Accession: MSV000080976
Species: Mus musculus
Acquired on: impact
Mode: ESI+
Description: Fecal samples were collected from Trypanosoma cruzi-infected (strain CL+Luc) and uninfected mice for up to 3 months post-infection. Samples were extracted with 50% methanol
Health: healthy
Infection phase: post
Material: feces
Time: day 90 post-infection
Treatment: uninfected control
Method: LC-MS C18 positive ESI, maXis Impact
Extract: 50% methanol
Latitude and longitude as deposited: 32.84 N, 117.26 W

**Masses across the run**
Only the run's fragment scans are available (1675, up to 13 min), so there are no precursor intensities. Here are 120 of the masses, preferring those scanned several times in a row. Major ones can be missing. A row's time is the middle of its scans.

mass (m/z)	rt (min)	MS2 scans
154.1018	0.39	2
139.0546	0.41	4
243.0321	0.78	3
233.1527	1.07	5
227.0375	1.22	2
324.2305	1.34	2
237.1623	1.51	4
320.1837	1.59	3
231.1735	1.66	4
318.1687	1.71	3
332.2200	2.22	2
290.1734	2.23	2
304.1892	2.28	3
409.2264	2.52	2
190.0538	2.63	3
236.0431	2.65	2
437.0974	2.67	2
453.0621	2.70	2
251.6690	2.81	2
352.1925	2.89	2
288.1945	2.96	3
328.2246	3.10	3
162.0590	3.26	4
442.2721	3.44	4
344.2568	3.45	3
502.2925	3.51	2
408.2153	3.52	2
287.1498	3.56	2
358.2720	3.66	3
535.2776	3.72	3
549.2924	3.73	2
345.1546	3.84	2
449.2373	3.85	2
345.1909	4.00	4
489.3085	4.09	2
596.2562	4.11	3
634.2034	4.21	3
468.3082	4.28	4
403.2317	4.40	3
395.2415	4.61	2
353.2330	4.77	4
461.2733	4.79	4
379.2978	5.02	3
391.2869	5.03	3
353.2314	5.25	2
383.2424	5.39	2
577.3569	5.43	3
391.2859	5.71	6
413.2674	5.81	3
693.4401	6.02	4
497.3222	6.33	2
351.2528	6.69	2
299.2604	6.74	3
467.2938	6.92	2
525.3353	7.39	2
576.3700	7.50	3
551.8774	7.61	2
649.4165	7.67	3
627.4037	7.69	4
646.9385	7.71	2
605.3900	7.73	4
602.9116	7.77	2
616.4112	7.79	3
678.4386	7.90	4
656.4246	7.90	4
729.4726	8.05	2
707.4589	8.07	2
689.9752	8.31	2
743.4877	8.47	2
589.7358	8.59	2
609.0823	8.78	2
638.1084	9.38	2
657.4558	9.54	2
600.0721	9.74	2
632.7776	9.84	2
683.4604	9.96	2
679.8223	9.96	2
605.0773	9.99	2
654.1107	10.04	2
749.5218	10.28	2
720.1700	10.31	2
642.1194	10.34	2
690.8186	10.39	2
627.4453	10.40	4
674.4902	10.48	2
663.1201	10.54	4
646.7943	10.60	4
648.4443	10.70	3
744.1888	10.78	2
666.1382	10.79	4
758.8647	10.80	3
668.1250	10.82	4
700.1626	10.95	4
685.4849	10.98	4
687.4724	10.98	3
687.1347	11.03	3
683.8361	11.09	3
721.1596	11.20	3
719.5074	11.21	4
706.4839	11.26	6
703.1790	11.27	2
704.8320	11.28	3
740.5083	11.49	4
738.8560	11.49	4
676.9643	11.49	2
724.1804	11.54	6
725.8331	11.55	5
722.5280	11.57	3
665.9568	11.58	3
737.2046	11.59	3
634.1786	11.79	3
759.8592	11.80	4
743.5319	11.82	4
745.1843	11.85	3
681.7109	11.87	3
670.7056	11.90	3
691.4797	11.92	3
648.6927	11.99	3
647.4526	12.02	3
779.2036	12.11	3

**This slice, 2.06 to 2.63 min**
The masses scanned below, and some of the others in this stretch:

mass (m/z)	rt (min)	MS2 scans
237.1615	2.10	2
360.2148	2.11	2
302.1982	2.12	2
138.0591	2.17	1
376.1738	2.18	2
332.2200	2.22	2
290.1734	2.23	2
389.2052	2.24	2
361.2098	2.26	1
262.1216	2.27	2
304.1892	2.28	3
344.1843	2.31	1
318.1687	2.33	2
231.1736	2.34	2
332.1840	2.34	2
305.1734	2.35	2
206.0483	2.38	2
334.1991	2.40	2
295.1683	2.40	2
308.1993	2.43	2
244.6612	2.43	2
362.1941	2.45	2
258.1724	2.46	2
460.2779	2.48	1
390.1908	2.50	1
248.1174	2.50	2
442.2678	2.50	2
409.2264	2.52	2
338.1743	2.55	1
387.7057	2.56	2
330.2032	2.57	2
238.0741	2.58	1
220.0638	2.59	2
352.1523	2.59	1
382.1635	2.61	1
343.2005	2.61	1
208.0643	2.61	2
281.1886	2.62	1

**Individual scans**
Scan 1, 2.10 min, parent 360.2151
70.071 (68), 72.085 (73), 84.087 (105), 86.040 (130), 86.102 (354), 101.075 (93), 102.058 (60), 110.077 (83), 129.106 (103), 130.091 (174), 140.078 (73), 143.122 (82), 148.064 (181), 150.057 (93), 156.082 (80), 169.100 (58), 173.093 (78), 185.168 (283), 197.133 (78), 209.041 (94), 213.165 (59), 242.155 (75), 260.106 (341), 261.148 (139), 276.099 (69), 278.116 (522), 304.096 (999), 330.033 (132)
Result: The ion is C16H30N3O6+. A better scan would help confirm this. Much of the strong signal is not assigned to this ion.

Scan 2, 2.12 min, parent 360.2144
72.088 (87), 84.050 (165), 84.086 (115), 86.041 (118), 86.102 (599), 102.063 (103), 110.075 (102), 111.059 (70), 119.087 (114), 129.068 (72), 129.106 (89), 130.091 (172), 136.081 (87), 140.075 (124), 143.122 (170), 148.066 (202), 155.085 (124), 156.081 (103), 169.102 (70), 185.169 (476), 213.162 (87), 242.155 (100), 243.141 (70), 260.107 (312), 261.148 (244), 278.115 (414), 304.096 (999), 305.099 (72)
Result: The ion is C16H30N3O6+. A better scan would help confirm this. Much of the strong signal is not assigned to this ion.

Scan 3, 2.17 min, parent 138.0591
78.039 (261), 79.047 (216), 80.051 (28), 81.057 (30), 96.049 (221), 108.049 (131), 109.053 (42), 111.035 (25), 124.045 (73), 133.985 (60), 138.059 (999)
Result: Losses from the precursor: CH2O to 108.049, C2H2O to 96.049. No formula scored well. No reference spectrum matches.

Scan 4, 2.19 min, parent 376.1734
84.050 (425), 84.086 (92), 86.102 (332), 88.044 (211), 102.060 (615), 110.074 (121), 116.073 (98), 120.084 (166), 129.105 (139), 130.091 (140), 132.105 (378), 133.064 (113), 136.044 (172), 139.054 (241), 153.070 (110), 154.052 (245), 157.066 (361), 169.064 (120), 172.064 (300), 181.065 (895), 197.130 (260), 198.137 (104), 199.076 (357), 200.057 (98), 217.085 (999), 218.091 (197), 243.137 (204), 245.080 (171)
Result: No formula scored well. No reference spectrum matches.

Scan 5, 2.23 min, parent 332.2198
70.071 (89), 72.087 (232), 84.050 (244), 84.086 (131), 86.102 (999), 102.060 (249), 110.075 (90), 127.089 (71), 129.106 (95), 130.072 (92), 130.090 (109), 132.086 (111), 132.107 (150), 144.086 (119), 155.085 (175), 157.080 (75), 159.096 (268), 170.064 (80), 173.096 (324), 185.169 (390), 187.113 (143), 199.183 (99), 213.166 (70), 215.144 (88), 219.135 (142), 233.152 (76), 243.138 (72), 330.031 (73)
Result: No formula scored well. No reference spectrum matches.

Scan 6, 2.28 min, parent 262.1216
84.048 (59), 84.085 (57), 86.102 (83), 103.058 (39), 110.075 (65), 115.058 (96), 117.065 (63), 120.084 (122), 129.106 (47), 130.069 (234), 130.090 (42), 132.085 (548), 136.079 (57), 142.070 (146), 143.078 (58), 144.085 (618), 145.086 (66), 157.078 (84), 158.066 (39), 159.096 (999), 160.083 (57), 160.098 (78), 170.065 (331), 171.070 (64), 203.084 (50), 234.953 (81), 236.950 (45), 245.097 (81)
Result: Ranked ion formulas (unconfirmed): C10H20N3O3S+, score 0.53. Top candidate: [M+H]+ of C10H19N3O3S. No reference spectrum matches.

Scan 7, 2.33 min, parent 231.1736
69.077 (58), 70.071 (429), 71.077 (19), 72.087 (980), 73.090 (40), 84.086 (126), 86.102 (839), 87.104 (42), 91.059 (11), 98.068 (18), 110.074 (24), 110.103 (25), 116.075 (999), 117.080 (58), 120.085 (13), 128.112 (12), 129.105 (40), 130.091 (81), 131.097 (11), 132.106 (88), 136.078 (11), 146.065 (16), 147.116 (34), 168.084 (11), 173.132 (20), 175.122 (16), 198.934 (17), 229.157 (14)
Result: Best ion formula, uncertain: C11H23N2O3+. A better scan would help confirm this. Much of the strong signal is not assigned to this ion.

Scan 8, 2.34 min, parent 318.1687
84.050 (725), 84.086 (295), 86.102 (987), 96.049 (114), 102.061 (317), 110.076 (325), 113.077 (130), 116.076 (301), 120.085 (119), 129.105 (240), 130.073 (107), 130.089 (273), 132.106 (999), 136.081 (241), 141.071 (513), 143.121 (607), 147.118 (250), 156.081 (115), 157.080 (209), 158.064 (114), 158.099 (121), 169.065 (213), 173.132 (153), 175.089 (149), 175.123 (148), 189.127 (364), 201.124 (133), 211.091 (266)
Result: Losses from the precursor: C5H7NO3 to 189.127. No formula scored well. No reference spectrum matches.

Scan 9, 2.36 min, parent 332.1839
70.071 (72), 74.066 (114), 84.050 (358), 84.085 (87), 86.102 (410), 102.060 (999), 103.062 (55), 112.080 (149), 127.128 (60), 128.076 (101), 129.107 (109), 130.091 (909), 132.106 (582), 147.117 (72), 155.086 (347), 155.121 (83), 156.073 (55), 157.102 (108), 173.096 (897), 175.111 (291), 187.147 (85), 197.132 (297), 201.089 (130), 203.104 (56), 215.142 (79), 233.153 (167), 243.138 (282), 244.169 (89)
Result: Ion C14H26N3O6+, likely [M+H]+ of C14H25N3O6; structure open. Much of the strong signal is not assigned to this ion.

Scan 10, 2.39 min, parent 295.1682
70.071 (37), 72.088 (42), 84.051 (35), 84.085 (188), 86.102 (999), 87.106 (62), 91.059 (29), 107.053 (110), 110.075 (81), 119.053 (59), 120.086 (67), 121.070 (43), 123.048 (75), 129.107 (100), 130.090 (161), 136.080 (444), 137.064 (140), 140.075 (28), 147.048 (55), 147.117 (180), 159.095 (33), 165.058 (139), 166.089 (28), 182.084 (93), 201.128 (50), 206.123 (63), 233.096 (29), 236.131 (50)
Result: Fragment formulas: 236.131 C13H18NO3+, 201.128 C14H17O+, 147.117 C11H15+. Best ion formula, uncertain: C15H23N2O4+. Much of the strong signal is not assigned to this ion.

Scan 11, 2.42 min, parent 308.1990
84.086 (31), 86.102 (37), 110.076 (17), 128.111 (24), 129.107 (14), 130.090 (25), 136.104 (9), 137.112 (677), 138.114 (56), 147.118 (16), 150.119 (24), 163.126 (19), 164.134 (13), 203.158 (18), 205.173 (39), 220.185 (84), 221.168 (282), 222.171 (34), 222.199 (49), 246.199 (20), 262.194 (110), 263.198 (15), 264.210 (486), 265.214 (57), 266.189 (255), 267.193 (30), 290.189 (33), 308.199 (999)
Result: Losses from the precursor: C2H2O to 266.189, CO2 to 264.210, CH2O2 to 262.194. Ion C16H26N3O3+, likely [M+H]+ of C16H25N3O3; structure open. A better scan would help confirm this.

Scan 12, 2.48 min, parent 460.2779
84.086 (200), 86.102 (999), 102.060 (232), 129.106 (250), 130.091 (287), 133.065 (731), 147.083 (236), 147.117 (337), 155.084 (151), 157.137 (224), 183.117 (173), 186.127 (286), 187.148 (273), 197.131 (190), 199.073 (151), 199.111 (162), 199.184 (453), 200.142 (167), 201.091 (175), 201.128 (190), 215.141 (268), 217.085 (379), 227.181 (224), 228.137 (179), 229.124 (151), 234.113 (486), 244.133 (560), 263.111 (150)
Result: Best ion formula, uncertain: C20H38N5O7+. Another ion of the same compound would help confirm this.

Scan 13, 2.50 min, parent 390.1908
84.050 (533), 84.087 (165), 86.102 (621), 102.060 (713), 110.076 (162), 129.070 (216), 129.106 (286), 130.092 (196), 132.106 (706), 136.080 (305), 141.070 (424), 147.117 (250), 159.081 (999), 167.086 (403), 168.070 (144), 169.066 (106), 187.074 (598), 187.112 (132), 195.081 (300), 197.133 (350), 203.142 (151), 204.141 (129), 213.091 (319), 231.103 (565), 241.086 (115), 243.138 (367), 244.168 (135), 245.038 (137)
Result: Losses from the precursor: C8H13NO5 to 187.112. Ion C16H28N3O8+, likely [M+H]+ of C16H27N3O8; structure open. A better scan would help confirm this.

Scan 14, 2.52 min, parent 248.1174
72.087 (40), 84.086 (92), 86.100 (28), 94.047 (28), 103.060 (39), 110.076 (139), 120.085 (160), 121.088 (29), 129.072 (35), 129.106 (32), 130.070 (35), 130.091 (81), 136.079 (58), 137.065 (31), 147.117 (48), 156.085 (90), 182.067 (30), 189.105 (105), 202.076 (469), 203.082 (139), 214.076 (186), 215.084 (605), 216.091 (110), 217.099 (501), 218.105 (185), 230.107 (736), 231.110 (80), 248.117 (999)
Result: Losses from the precursor: H2O to 230.107, CH4O to 216.091, C2H6O to 202.076. No formula scored well. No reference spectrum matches.

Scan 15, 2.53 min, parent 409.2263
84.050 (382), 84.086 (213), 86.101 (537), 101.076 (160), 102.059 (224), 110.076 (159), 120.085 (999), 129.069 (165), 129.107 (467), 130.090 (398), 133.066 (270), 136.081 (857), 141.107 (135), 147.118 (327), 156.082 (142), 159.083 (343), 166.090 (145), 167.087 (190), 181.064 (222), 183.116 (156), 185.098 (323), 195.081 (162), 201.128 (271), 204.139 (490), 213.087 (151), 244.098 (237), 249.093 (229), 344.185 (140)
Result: No formula scored well. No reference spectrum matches.

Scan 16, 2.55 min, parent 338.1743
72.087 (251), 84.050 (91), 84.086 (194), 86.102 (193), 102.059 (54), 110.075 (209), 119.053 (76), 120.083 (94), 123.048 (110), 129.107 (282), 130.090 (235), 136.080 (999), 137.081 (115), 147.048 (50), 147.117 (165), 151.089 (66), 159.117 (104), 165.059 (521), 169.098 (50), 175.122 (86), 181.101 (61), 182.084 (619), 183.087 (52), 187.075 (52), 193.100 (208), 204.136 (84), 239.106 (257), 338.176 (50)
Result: Assigned product ions: 239.106 C11H15N2O4+, 147.117 C11H15+. Best ion formula, uncertain: C16H24N3O5+. Much of the strong signal is not assigned to this ion.

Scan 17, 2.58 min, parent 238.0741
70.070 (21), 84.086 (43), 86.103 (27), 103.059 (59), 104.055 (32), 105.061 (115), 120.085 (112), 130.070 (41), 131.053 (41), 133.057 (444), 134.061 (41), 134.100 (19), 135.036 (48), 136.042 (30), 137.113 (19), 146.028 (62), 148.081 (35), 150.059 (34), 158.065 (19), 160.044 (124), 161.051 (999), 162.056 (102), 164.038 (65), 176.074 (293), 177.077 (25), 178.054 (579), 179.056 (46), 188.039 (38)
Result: Losses from the precursor: C2H4O2 to 178.054. Best ion formula, uncertain: C11H12NO5+. A better scan would help confirm this. Much of the strong signal is not assigned to this ion.

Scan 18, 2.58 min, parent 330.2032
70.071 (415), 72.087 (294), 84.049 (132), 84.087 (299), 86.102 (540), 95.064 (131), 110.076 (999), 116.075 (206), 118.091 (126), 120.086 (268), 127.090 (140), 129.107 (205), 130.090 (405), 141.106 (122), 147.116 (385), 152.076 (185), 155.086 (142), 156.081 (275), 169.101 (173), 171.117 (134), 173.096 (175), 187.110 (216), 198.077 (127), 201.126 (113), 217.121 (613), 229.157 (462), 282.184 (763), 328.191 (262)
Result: Ion C15H28N3O5+, likely [M+H]+ of C15H27N3O5; structure open. Much of the strong signal is not assigned to this ion.

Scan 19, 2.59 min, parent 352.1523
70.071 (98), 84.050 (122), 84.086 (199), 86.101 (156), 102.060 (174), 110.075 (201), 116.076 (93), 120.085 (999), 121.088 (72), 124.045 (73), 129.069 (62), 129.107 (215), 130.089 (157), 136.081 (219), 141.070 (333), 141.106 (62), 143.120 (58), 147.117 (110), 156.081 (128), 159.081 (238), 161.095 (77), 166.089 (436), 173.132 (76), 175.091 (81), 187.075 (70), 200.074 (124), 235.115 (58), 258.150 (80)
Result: Peaks explained: 159.081 C11H11O+, 156.081 C11H10N+, 147.117 C11H15+, 141.070 C11H9+. Ion C16H22N3O6+, likely [M+H]+ of C16H21N3O6; structure open.

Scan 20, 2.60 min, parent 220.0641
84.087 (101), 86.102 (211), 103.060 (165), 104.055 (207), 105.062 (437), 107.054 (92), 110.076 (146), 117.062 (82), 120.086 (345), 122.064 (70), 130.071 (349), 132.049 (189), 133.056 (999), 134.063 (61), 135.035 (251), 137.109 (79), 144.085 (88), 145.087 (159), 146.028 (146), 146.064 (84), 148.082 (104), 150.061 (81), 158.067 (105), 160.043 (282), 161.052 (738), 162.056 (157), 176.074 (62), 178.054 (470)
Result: Losses from the precursor: C2H2O to 178.054, C2H4O2 to 160.043. Ranked ion formulas (unconfirmed): C8H14NO4S+, score 0.65. Top candidate: [M+H]+ of C8H13NO4S. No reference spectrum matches.

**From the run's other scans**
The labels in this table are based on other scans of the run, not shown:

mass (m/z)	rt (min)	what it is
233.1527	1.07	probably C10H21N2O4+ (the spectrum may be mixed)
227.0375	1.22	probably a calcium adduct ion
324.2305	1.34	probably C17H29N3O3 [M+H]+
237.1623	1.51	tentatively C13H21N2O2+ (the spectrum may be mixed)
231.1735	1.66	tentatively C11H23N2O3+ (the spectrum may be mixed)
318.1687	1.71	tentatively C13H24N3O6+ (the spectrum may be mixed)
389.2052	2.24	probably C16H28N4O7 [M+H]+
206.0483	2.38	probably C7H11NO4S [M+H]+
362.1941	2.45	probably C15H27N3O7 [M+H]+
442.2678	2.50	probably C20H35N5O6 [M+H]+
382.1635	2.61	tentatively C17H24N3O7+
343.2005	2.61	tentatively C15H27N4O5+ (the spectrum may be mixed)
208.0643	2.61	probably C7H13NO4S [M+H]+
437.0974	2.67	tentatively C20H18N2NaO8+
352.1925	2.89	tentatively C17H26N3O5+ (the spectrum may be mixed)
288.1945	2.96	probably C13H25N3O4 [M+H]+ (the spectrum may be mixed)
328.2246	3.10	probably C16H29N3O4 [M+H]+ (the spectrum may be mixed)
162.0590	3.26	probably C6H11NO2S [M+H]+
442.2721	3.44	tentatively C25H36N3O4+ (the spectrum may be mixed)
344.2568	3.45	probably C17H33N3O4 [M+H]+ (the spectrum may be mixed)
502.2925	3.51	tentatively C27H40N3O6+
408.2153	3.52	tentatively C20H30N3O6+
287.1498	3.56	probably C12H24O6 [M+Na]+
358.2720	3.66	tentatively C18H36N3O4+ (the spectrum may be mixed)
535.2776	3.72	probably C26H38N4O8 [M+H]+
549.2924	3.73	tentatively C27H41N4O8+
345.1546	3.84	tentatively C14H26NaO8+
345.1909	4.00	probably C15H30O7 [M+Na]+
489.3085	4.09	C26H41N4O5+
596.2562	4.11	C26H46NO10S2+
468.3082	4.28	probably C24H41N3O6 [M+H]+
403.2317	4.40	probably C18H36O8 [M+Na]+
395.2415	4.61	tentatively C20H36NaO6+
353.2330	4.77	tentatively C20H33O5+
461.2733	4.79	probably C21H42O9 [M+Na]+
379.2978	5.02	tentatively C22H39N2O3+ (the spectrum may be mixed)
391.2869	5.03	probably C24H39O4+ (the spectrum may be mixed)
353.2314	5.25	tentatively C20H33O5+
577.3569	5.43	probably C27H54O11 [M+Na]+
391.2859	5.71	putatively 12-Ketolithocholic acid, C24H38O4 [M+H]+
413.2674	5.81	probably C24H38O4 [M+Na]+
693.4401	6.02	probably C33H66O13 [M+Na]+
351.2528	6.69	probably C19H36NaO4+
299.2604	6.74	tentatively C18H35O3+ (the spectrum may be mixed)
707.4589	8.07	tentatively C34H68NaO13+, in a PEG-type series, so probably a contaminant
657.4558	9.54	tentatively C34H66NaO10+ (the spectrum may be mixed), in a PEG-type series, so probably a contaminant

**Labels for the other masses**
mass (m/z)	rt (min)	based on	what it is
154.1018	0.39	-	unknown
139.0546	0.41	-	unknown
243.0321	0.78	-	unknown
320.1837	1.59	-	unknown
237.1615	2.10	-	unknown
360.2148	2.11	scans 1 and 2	probably C16H30N3O6+ (the spectrum may be mixed)
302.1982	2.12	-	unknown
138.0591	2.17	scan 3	unknown
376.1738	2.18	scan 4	unknown
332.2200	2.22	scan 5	unknown
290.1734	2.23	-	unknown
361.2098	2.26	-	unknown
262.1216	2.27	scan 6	unknown
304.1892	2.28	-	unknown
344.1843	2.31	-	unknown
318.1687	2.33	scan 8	unknown
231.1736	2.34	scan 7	tentatively C11H23N2O3+ (the spectrum may be mixed)
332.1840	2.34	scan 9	probably C14H25N3O6 [M+H]+ (the spectrum may be mixed)
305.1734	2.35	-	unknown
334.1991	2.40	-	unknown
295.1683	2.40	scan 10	tentatively C15H23N2O4+ (the spectrum may be mixed)
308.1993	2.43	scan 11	probably C16H25N3O3 [M+H]+
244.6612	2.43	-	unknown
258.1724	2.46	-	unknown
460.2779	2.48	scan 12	tentatively C20H38N5O7+
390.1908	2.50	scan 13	probably C16H27N3O8 [M+H]+
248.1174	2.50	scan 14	unknown
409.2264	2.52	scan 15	unknown
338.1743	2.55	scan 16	tentatively C16H24N3O5+ (the spectrum may be mixed)
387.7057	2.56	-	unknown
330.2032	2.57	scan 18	probably C15H27N3O5 [M+H]+ (the spectrum may be mixed)
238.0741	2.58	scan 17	tentatively C11H12NO5+ (the spectrum may be mixed)
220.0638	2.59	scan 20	unknown
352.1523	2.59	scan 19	probably C16H21N3O6 [M+H]+
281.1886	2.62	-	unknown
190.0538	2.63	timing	probably [M+H-H2O]+ of the molecule that gives 208.0643 (C7H13NO4S)
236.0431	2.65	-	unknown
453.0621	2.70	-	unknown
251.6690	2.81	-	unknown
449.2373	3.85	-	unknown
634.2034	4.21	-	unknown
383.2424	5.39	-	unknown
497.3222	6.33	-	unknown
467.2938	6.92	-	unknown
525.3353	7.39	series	probably an ethoxylated polymer, one of a series with steps of C2H4O
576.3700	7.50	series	probably an ethoxylated polymer, one of a series with steps of C2H4O
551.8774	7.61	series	probably an ethoxylated polymer, one of a series with steps of C2H4O
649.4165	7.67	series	probably an ethoxylated polymer, one of a series with steps of C2H4O
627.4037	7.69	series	probably an ethoxylated polymer, one of a series with steps of C2H4O
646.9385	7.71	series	probably an ethoxylated polymer, one of a series with steps of C2H4O
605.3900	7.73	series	probably an ethoxylated polymer, one of a series with steps of C2H4O
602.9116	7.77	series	probably an ethoxylated polymer, one of a series with steps of C2H4O
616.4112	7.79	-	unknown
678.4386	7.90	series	probably an ethoxylated polymer, one of a series with steps of C2H4O
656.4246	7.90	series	probably an ethoxylated polymer, one of a series with steps of C2H4O
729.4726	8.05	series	probably an ethoxylated polymer, one of a series with steps of C2H4O
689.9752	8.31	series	probably an ethoxylated polymer, one of a series with steps of C2H4O
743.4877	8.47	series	probably an ethoxylated polymer, one of a series with steps of C2H4O
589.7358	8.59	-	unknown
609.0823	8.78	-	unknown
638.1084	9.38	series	probably an ethoxylated polymer, one of a series with steps of C2H4O
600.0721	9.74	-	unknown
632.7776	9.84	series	probably an ethoxylated polymer, one of a series with steps of C2H4O
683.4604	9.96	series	probably an ethoxylated polymer, one of a series with steps of C2H4O
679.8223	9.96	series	probably an ethoxylated polymer, one of a series with steps of C2H4O
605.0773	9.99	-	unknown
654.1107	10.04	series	probably an ethoxylated polymer, one of a series with steps of C2H4O
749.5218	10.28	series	probably an ethoxylated polymer, one of a series with steps of C2H4O
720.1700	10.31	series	probably an ethoxylated polymer, one of a series with steps of C2H4O
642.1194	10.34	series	probably an ethoxylated polymer, one of a series with steps of C2H4O
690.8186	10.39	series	probably an ethoxylated polymer, one of a series with steps of C2H4O
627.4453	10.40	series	probably an ethoxylated polymer, one of a series with steps of C2H4O
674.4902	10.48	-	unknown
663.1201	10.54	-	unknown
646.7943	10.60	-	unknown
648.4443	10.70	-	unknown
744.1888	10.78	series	probably an ethoxylated polymer, one of a series with steps of C2H4O
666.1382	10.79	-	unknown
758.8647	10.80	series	probably an ethoxylated polymer, one of a series with steps of C2H4O
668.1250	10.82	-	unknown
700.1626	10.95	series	probably an ethoxylated polymer, one of a series with steps of C2H4O
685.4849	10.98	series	probably an ethoxylated polymer, one of a series with steps of C2H4O
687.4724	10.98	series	probably an ethoxylated polymer, one of a series with steps of C2H4O
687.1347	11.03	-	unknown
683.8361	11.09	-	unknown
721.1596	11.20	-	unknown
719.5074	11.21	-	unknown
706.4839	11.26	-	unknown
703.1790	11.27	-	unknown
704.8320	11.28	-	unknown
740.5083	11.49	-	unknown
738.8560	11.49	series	probably an ethoxylated polymer, one of a series with steps of C2H4O
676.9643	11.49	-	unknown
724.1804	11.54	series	probably an ethoxylated polymer, one of a series with steps of C2H4O
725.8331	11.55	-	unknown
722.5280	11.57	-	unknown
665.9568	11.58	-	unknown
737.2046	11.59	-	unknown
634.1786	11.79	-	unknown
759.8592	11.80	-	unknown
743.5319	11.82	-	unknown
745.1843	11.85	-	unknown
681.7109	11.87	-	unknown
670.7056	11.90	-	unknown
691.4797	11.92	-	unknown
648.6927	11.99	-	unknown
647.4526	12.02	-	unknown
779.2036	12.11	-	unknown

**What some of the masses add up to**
- At 2.61 min, 2 masses probably come from one molecule, C7H13NO4S: 208.0643 [M+H]+ and 190.0538 [M+H-H2O]+.